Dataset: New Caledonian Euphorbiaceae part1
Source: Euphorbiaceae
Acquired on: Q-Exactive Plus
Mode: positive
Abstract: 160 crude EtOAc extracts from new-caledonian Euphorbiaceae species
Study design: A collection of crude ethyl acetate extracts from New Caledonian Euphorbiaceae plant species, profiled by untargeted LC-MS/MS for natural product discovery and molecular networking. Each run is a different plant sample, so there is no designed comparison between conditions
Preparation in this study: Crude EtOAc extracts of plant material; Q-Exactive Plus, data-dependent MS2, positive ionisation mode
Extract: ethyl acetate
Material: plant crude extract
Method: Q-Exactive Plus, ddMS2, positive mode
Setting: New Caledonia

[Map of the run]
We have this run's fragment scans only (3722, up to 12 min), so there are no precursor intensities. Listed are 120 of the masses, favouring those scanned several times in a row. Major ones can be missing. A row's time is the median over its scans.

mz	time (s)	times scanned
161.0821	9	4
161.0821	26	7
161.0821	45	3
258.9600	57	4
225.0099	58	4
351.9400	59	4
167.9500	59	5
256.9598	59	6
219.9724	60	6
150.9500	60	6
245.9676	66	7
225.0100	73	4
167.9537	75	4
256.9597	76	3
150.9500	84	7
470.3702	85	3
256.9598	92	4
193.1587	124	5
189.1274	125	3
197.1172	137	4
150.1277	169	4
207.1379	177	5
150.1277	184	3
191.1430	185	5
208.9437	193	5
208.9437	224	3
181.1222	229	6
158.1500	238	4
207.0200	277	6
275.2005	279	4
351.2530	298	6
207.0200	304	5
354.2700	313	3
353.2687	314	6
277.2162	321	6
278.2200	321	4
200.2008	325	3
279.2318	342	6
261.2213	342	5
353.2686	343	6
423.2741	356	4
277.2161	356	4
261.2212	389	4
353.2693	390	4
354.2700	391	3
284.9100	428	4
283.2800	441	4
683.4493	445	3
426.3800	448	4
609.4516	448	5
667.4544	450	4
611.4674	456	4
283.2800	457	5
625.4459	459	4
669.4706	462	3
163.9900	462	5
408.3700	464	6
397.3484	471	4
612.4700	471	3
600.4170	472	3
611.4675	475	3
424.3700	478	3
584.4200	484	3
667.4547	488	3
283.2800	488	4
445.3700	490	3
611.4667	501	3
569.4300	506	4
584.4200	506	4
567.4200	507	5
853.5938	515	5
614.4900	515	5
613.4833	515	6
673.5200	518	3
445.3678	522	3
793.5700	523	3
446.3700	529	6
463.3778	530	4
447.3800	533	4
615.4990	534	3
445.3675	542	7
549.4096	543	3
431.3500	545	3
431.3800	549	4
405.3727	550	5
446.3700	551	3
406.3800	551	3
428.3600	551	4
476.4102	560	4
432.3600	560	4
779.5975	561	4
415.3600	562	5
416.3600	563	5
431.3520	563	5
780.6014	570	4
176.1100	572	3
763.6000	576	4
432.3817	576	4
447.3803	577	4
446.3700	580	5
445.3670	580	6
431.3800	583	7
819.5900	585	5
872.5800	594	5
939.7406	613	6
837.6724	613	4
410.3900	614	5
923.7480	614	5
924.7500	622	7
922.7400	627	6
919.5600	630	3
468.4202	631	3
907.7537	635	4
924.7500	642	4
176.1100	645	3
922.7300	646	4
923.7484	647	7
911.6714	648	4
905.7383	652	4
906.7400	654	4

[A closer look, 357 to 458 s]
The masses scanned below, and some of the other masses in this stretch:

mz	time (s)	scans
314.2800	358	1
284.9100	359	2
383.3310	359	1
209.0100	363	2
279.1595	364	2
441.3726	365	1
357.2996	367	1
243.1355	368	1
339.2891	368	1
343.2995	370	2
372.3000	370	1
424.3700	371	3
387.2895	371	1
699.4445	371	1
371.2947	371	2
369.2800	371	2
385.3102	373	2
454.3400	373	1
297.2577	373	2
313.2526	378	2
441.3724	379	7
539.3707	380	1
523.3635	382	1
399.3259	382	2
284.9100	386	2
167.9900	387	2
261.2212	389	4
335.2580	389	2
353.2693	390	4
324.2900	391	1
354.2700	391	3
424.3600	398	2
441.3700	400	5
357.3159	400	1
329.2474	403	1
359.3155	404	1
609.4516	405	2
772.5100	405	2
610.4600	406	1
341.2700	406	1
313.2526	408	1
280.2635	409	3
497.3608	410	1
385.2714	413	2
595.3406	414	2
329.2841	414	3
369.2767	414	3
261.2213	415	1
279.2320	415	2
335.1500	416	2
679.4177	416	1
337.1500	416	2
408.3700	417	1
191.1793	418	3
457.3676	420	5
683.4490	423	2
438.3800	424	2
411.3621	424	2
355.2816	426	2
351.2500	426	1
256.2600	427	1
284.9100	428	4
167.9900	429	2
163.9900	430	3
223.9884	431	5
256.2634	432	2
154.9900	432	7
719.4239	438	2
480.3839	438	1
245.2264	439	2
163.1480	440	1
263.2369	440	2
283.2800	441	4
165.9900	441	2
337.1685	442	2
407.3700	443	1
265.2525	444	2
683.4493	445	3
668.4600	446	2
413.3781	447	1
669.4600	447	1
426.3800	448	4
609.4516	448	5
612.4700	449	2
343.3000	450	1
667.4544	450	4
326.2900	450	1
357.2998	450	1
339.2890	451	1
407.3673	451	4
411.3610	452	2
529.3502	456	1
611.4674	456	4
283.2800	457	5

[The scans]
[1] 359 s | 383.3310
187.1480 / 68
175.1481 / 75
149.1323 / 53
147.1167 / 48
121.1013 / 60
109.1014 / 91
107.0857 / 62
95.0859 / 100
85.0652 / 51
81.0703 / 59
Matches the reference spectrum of 24-oxocholesterol (LMST01010133). Formula C27H44O2, ion [M+H-H2O]+, structure CC(C)C(=O)CCC(C)C1CCC2C3CC=C4CC(O)CCC4(C)C3CCC12C. Compound class: Steroids and steroid derivatives.
Annotated peaks: 187.1480: C14H19+; 175.1481: C13H19+; 149.1323: C11H17+; 147.1167: C11H15+; 109.1014: C8H13+; 107.0857: C8H11+; 95.0859: C7H11+; 81.0703: C6H9+

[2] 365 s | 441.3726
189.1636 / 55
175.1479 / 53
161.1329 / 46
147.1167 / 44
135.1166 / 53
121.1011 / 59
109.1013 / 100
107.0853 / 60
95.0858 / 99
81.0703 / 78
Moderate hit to 22-Hydoxy-2-hopen-1-one, CC(C)(O)C1CCC2(C)C1CCC1(C)C2CCC2C3(C)C(=O)C=CC(C)(C)C3CCC21C; C30H48O2 as [M+H]+. The formula is firmer than the structure.
Annotated peaks: 189.1636: C14H21+; 175.1479: C13H19+; 161.1329: C12H17+; 147.1167: C11H15+; 109.1013: C8H13+; 107.0853: C8H11+; 95.0858: C7H11+; 81.0703: C6H9+

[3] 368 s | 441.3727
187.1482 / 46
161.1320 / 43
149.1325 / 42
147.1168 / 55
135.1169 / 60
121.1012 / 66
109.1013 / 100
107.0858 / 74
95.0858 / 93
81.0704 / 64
Putatively Protopanaxatriol (C30H52O4, [M+H-2H2O]+): CC(C)=CCCC(C)(O)C1CCC2(C)C1C(O)CC1C3(C)CCC(O)C(C)(C)C3C(O)CC12C. Class: Lipids and lipid-like molecules > Prenol lipids.
Annotated peaks: 187.1482: C14H19+; 161.1320: C12H17+; 149.1325: C11H17+; 147.1168: C11H15+; 109.1013: C8H13+; 107.0858: C8H11+; 95.0858: C7H11+; 81.0704: C6H9+

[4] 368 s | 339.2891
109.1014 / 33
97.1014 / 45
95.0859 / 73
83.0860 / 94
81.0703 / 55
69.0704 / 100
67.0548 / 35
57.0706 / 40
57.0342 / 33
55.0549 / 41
Lipid MG 18:1 (C21H40O4, [M+H-H2O]+), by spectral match. Belongs to monoacylglycerol.
Annotated peaks: 109.1014: C8H13+; 97.1014: C7H13+; 95.0859: C7H11+; 83.0860: C6H11+; 81.0703: C6H9+; 69.0704: C5H9+; 67.0548: C5H7+; 57.0706: C4H9+; 57.0342: C3H5O+; 55.0549: C4H7+

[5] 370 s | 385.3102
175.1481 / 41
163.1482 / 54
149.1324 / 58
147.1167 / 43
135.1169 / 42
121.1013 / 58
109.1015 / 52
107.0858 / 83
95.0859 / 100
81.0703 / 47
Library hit: Obeticholic acid; C26H44O4; [M+H-2H2O]+; CCC1C(O)C2C3CCC(C(C)CCC(=O)O)C3(C)CCC2C2(C)CCC(O)CC12. Class: Steroids and steroid derivatives.
Annotated peaks: 175.1481: C13H19+; 163.1482: C12H19+; 149.1324: C11H17+; 147.1167: C11H15+; 109.1015: C8H13+; 107.0858: C8H11+; 95.0859: C7H11+; 81.0703: C6H9+

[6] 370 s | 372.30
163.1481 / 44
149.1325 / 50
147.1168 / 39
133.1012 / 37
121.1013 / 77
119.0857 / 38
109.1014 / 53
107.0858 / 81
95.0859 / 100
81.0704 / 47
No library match. No formula scored well. By mass alone: 163.1481 C12H19+, 149.1325 C11H17+, 147.1168 C11H15+, 119.0857 C9H11+, 109.1014 C8H13+, 107.0858 C8H11+, 95.0859 C7H11+, 81.0704 C6H9+.

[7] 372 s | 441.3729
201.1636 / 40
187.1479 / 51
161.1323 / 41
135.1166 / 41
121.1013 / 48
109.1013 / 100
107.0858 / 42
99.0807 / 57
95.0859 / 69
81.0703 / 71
Tentative: 22-Hydoxy-2-hopen-1-one (C30H48O2, [M+H]+), CC(C)(O)C1CCC2(C)C1CCC1(C)C2CCC2C3(C)C(=O)C=CC(C)(C)C3CCC21C, or a close isomer.
Annotated peaks: 201.1636: C15H21+; 187.1479: C14H19+; 161.1323: C12H17+; 109.1013: C8H13+; 107.0858: C8H11+; 95.0859: C7H11+; 81.0703: C6H9+

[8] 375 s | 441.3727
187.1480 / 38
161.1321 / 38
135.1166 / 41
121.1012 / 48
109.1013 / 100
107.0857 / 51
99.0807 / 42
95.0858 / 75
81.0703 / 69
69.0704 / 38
Formula C30H48O2, ion [M+H]+. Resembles 22-Hydoxy-2-hopen-1-one (CC(C)(O)C1CCC2(C)C1CCC1(C)C2CCC2C3(C)C(=O)C=CC(C)(C)C3CCC21C) but not peak for peak; possibly an isomer.
Annotated peaks: 187.1480: C14H19+; 161.1321: C12H17+; 109.1013: C8H13+; 107.0857: C8H11+; 95.0858: C7H11+; 81.0703: C6H9+; 69.0704: C5H9+

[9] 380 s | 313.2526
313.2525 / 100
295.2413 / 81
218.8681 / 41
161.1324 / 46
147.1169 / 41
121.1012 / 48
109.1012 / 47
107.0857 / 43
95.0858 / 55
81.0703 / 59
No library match. No formula scored well. By mass alone: 161.1324 C12H17+, 147.1169 C11H15+, 109.1012 C8H13+, 107.0857 C8H11+, 95.0858 C7H11+, 81.0703 C6H9+.

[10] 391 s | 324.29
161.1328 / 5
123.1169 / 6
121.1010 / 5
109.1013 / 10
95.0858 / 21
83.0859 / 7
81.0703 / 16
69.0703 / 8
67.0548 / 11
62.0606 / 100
[M+H]+ of NAE 18:2, C20H37NO2; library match, given at the level the spectrum supports. Belongs to N-acylethanolamine.
Annotated peaks: 161.1328: C12H17+; 123.1169: C9H15+; 109.1013: C8H13+; 95.0858: C7H11+; 83.0859: C6H11+; 81.0703: C6H9+; 69.0703: C5H9+; 67.0548: C5H7+; 62.0606: C2H8NO+

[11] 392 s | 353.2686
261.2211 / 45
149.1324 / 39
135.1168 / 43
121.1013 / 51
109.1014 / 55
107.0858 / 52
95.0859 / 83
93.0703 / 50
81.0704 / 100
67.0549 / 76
C21H36O4, seen as [M+H]+: MG 18:3. Belongs to monoacylglycerol.
Annotated peaks: 261.2211: C18H29O+ (loss of C3H8O3); 149.1324: C11H17+; 109.1014: C8H13+; 107.0858: C8H11+; 95.0859: C7H11+; 93.0703: C7H9+; 81.0704: C6H9+; 67.0549: C5H7+

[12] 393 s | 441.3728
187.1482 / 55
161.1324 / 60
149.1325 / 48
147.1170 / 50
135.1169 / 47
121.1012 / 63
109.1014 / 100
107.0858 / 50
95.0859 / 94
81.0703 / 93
Protopanaxatriol, C30H52O4, [M+H-2H2O]+, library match (level 2). SMILES CC(C)=CCCC(C)(O)C1CCC2(C)C1C(O)CC1C3(C)CCC(O)C(C)(C)C3C(O)CC12C. (Prenol lipids).
Annotated peaks: 187.1482: C14H19+; 161.1324: C12H17+; 149.1325: C11H17+; 147.1170: C11H15+; 109.1014: C8H13+; 107.0858: C8H11+; 95.0859: C7H11+; 81.0703: C6H9+

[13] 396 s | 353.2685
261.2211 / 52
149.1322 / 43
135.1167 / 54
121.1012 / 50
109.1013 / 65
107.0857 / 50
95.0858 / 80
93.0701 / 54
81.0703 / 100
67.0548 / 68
Lipid MG 18:3 (C21H36O4, [M+H]+), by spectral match. Belongs to monoacylglycerol.
Annotated peaks: 261.2211: C18H29O+ (loss of C3H8O3); 149.1322: C11H17+; 109.1013: C8H13+; 107.0857: C8H11+; 95.0858: C7H11+; 93.0701: C7H9+; 81.0703: C6H9+; 67.0548: C5H7+

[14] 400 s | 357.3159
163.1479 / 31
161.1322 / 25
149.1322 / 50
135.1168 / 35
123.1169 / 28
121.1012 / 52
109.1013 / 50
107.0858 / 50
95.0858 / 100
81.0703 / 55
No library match. No formula scored well. By mass alone: 163.1479 C12H19+, 161.1322 C12H17+, 149.1322 C11H17+, 123.1169 C9H15+, 109.1013 C8H13+, 107.0858 C8H11+, 95.0858 C7H11+, 81.0703 C6H9+.

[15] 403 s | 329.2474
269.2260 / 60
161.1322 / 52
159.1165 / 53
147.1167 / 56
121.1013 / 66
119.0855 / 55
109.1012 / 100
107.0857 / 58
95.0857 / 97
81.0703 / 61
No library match. No formula scored well. By mass alone: 161.1322 C12H17+, 159.1165 C12H15+, 147.1167 C11H15+, 119.0855 C9H11+, 109.1012 C8H13+, 107.0857 C8H11+, 95.0857 C7H11+, 81.0703 C6H9+.

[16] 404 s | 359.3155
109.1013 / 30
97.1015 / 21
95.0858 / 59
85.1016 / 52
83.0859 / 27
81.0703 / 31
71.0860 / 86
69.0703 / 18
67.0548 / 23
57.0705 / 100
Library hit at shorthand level: MG 18:0 | C21H42O4 | [M+H]+. Class: monoacylglycerol.
Annotated peaks: 109.1013: C8H13+; 97.1015: C7H13+; 95.0858: C7H11+; 85.1016: C6H13+; 83.0859: C6H11+; 81.0703: C6H9+; 71.0860: C5H11+; 69.0703: C5H9+; 67.0548: C5H7+; 57.0705: C4H9+

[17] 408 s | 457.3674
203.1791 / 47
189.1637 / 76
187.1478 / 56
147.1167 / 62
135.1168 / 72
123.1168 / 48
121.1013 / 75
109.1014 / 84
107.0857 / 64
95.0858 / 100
Tentative: Ursolic acid (C30H48O3, [M+H]+), CC1CCC2(C(=O)O)CCC3(C)C(=CCC4C5(C)CCC(O)C(C)(C)C5CCC43C)C2C1C, or a close isomer. (Lipids and lipid-like molecules > Prenol lipids).
Annotated peaks: 203.1791: C15H23+; 189.1637: C14H21+; 187.1478: C14H19+; 147.1167: C11H15+; 123.1168: C9H15+; 109.1014: C8H13+; 107.0857: C8H11+; 95.0858: C7H11+

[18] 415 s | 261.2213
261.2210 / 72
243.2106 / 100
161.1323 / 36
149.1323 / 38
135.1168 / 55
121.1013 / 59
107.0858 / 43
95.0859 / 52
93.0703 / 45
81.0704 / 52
FA 18:3, C18H30O2, [M+H-H2O]+ (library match). The chain is known only by its carbons and double bonds. Belongs to fatty acid.
Annotated peaks: 261.2210: precursor; 243.2106: C18H27+ (loss of H2O); 161.1323: C12H17+; 149.1323: C11H17+; 107.0858: C8H11+; 95.0859: C7H11+; 93.0703: C7H9+; 81.0704: C6H9+

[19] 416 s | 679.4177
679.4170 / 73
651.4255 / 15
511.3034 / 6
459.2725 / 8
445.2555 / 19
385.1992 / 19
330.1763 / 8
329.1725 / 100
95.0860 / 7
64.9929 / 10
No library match. No formula scored well. By mass alone: 95.0860 C7H11+.

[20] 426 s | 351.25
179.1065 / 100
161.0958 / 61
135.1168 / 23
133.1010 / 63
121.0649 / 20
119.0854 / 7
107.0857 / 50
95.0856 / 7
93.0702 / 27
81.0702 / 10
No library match. No formula scored well. By mass alone: 121.0649 C8H9O+, 119.0854 C9H11+, 107.0857 C8H11+, 95.0856 C7H11+, 93.0702 C7H9+, 81.0702 C6H9+.

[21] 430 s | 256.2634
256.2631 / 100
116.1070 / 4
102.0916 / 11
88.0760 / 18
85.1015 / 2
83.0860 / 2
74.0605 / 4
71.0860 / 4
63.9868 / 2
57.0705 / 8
[M+H]+, C16H33NO, CCCCCCCCCCCCCCCC(N)=O, Palmitamide [level 2] The spectrum does not place double bonds or branches. Belongs to Lipids and lipid-like molecules > Fatty Acyls.
Annotated peaks: 256.2631: precursor; 116.1070: C6H14NO+; 102.0916: C5H12NO+; 88.0760: C4H10NO+; 85.1015: C6H13+; 83.0860: C6H11+; 74.0605: C3H8NO+; 71.0860: C5H11+; 57.0705: C4H9+

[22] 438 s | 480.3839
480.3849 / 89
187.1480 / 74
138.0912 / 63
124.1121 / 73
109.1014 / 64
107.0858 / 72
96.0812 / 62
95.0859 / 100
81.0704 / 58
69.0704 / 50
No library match. No formula scored well. By mass alone: 138.0912 C8H12NO+, 124.1121 C8H14N+, 109.1014 C8H13+, 107.0858 C8H11+, 96.0812 C6H10N+, 95.0859 C7H11+, 81.0704 C6H9+.

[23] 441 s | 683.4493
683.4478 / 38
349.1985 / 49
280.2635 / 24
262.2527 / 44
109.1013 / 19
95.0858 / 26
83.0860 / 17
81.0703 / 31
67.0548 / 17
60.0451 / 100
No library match. No formula scored well. By mass alone: 109.1013 C8H13+, 95.0858 C7H11+, 83.0860 C6H11+, 81.0703 C6H9+.

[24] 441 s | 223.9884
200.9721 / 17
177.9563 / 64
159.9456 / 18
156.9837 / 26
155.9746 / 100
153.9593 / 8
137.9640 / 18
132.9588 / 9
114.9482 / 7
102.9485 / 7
Reads as inorganic or metal-containing ion.

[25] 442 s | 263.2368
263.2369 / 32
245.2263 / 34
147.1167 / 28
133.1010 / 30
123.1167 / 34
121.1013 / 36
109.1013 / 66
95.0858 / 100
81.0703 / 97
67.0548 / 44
[M+H]+, C18H30O, CC(C)(C)c1cc(C(C)(C)C)c(O)c(C(C)(C)C)c1, 2,4,6-Tri-tert-butylphenol [level 2]. (Benzenoids / Benzene and substituted derivatives).
Annotated peaks: 263.2369: precursor; 245.2263: C18H29+ (loss of H2O); 147.1167: C11H15+; 123.1167: C9H15+; 109.1013: C8H13+; 95.0858: C7H11+; 81.0703: C6H9+; 67.0548: C5H7+

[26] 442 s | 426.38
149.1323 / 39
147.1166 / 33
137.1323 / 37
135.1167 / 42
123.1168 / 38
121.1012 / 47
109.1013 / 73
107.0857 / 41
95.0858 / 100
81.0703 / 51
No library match. No formula scored well. By mass alone: 149.1323 C11H17+, 147.1166 C11H15+, 137.1323 C10H17+, 123.1168 C9H15+, 109.1013 C8H13+, 107.0857 C8H11+, 95.0858 C7H11+, 81.0703 C6H9+.

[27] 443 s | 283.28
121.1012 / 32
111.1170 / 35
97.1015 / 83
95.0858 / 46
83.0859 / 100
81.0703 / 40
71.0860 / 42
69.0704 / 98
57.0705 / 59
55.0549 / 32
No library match. No formula scored well. By mass alone: 83.0859 C6H11+, 81.0703 C6H9+, 71.0860 C5H11+.

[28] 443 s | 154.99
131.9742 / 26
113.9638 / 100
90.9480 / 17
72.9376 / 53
Reads as inorganic or metal-containing ion.

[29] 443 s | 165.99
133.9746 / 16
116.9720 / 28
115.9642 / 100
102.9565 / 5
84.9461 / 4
Reads as inorganic or metal-containing ion.

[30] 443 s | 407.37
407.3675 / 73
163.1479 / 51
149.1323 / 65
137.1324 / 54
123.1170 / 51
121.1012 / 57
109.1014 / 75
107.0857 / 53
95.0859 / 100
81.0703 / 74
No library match. No formula scored well. By mass alone: 163.1479 C12H19+, 149.1323 C11H17+, 137.1324 C10H17+, 123.1170 C9H15+, 109.1014 C8H13+, 107.0857 C8H11+, 95.0859 C7H11+, 81.0703 C6H9+.

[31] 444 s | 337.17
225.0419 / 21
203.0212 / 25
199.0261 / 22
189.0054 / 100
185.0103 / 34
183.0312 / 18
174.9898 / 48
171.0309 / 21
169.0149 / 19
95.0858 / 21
Probably not a sample metabolite as such: nickel adduct ion, NiC15H35O2S+.

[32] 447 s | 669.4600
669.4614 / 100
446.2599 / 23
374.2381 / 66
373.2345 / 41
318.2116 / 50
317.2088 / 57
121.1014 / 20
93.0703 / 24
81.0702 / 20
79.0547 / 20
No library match. No formula scored well. By mass alone: 93.0703 C7H9+, 81.0702 C6H9+, 79.0547 C6H7+.

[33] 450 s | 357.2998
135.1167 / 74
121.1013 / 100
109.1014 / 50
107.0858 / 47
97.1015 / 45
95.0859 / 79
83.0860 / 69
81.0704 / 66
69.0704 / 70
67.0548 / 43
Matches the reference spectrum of MG 18:1: C21H40O4, ion [M+H]+. Double-bond position and branching are not determined. Class: monoacylglycerol.
Annotated peaks: 109.1014: C8H13+; 107.0858: C8H11+; 97.1015: C7H13+; 95.0859: C7H11+; 83.0860: C6H11+; 81.0704: C6H9+; 69.0704: C5H9+; 67.0548: C5H7+

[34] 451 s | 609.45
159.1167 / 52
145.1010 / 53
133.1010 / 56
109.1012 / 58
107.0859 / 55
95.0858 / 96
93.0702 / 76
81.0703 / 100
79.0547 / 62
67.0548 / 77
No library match. No formula scored well. By mass alone: 159.1167 C12H15+, 145.1010 C11H13+, 109.1012 C8H13+, 107.0859 C8H11+, 95.0858 C7H11+, 93.0702 C7H9+, 81.0703 C6H9+, 79.0547 C6H7+.

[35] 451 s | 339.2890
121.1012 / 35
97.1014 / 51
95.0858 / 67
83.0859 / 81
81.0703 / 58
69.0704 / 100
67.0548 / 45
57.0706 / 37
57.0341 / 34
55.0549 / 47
Comes out with scan 33, and together they fit one molecule, C21H40O4, as [M+H]+ there and [M+H-H2O]+ here. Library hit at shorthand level: MG 18:1 | C21H40O4 | [M+H-H2O]+. Compound class: monoacylglycerol.
Annotated peaks: 97.1014: C7H13+; 95.0858: C7H11+; 83.0859: C6H11+; 81.0703: C6H9+; 69.0704: C5H9+; 67.0548: C5H7+; 57.0706: C4H9+; 57.0341: C3H5O+; 55.0549: C4H7+

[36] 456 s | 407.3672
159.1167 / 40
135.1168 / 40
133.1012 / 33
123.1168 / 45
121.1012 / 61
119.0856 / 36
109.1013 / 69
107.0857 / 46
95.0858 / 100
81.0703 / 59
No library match. No formula scored well. By mass alone: 159.1167 C12H15+, 123.1168 C9H15+, 119.0856 C9H11+, 109.1013 C8H13+, 107.0857 C8H11+, 95.0858 C7H11+, 81.0703 C6H9+.

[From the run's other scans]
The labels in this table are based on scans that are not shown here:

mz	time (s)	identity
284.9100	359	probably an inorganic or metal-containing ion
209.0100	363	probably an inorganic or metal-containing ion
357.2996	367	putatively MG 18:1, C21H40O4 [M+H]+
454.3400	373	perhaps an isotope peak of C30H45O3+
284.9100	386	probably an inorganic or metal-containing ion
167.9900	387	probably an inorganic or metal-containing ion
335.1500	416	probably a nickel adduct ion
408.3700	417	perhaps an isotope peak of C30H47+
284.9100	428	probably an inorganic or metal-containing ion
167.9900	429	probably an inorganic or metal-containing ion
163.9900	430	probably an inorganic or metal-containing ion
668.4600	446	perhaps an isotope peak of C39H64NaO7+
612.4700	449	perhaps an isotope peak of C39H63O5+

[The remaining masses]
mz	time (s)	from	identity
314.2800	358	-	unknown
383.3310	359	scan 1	putatively 24-oxocholesterol (LMST01010133), C27H44O2 [M+H-H2O]+
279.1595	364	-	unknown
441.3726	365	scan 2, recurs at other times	tentatively 22-Hydoxy-2-hopen-1-one or an isomer, C30H48O2 [M+H]+ (perhaps background, or a peak's tail)
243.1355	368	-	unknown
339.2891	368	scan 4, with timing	probably [M+H-H2O]+ of the molecule that gives 357.2996 (putatively MG 18:1)
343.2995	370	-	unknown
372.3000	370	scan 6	unknown
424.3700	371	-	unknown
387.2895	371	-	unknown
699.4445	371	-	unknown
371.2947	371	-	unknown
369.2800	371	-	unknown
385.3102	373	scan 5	putatively Obeticholic acid, C26H44O4 [M+H-2H2O]+
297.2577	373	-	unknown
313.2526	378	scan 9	unknown
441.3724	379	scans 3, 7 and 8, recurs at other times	putatively Protopanaxatriol, C30H52O4 [M+H-2H2O]+ (perhaps background, or a peak's tail)
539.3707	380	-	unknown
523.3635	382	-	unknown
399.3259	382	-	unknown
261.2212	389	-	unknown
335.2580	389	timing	probably [M+H-H2O]+ of the molecule that gives 353.2693 (putatively MG 18:3)
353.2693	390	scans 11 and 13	putatively MG 18:3, C21H36O4 [M+H]+
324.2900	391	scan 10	putatively NAE 18:2, C20H37NO2 [M+H]+
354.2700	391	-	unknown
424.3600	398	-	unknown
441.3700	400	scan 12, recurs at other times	putatively Protopanaxatriol, C30H52O4 [M+H-2H2O]+ (perhaps background, or a peak's tail)
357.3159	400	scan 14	unknown
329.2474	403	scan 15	unknown
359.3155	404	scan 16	putatively MG 18:0, C21H42O4 [M+H]+
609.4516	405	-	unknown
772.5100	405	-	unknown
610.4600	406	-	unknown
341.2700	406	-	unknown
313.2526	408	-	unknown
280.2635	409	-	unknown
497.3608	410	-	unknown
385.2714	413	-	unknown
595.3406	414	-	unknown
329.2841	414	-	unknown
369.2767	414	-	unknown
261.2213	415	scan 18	putatively FA 18:3, C18H30O2 [M+H-H2O]+
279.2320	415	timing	probably [M+H]+ of the molecule that gives 261.2213 (putatively FA 18:3)
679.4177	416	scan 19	unknown
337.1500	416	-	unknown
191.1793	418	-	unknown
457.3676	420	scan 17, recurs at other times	tentatively Ursolic acid or an isomer, C30H48O3 [M+H]+ (perhaps background, or a peak's tail)
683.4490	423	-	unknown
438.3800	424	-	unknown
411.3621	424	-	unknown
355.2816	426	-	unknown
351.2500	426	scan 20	unknown
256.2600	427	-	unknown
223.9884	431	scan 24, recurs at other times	probably an inorganic or metal-containing ion (perhaps background, or a peak's tail)
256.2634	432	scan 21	putatively Palmitamide or an isomer, C16H33NO [M+H]+, usually a lab contaminant
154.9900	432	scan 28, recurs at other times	probably an inorganic or metal-containing ion (perhaps background, or a peak's tail)
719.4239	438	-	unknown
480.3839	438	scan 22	unknown
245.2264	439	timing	probably [M+H-H2O]+ of the molecule that gives 263.2369 (putatively 2,4,6-Tri-tert-butylphenol), usually a lab contaminant
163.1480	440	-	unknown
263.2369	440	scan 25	putatively 2,4,6-Tri-tert-butylphenol, C18H30O [M+H]+, usually a lab contaminant
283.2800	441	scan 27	unknown
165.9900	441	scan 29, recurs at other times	probably an inorganic or metal-containing ion (perhaps background, or a peak's tail)
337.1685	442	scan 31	probably a nickel adduct ion
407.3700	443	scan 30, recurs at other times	unknown (perhaps background, or a peak's tail)
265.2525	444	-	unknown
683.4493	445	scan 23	unknown
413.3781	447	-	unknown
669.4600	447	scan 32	unknown
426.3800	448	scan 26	unknown
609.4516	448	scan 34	unknown
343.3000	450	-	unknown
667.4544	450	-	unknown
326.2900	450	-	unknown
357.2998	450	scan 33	putatively MG 18:1, C21H40O4 [M+H]+
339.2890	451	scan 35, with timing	probably [M+H-H2O]+ of the molecule that gives 357.2998 (putatively MG 18:1)
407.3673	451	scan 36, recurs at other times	unknown (perhaps background, or a peak's tail)
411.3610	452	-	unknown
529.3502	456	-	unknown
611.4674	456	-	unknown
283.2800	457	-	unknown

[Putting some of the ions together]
- At 367 s, 2 masses probably come from one molecule, putatively MG 18:1 (C21H40O4): 357.2996 [M+H]+ and 339.2891 [M+H-H2O]+.
- At 390 s, 2 masses probably come from one molecule, putatively MG 18:3 (C21H36O4): 353.2693 [M+H]+ and 335.2580 [M+H-H2O]+.
- At 415 s, 2 masses probably come from one molecule, putatively FA 18:3 (C18H30O2): 261.2213 [M+H-H2O]+ and 279.2320 [M+H]+.
- At 440 s, 2 masses probably come from one molecule, putatively 2,4,6-Tri-tert-butylphenol (C18H30O), usually a lab contaminant: 263.2369 [M+H]+ and 245.2264 [M+H-H2O]+.
- At 450 s, 2 masses probably come from one molecule, putatively MG 18:1 (C21H40O4): 357.2998 [M+H]+ and 339.2890 [M+H-H2O]+.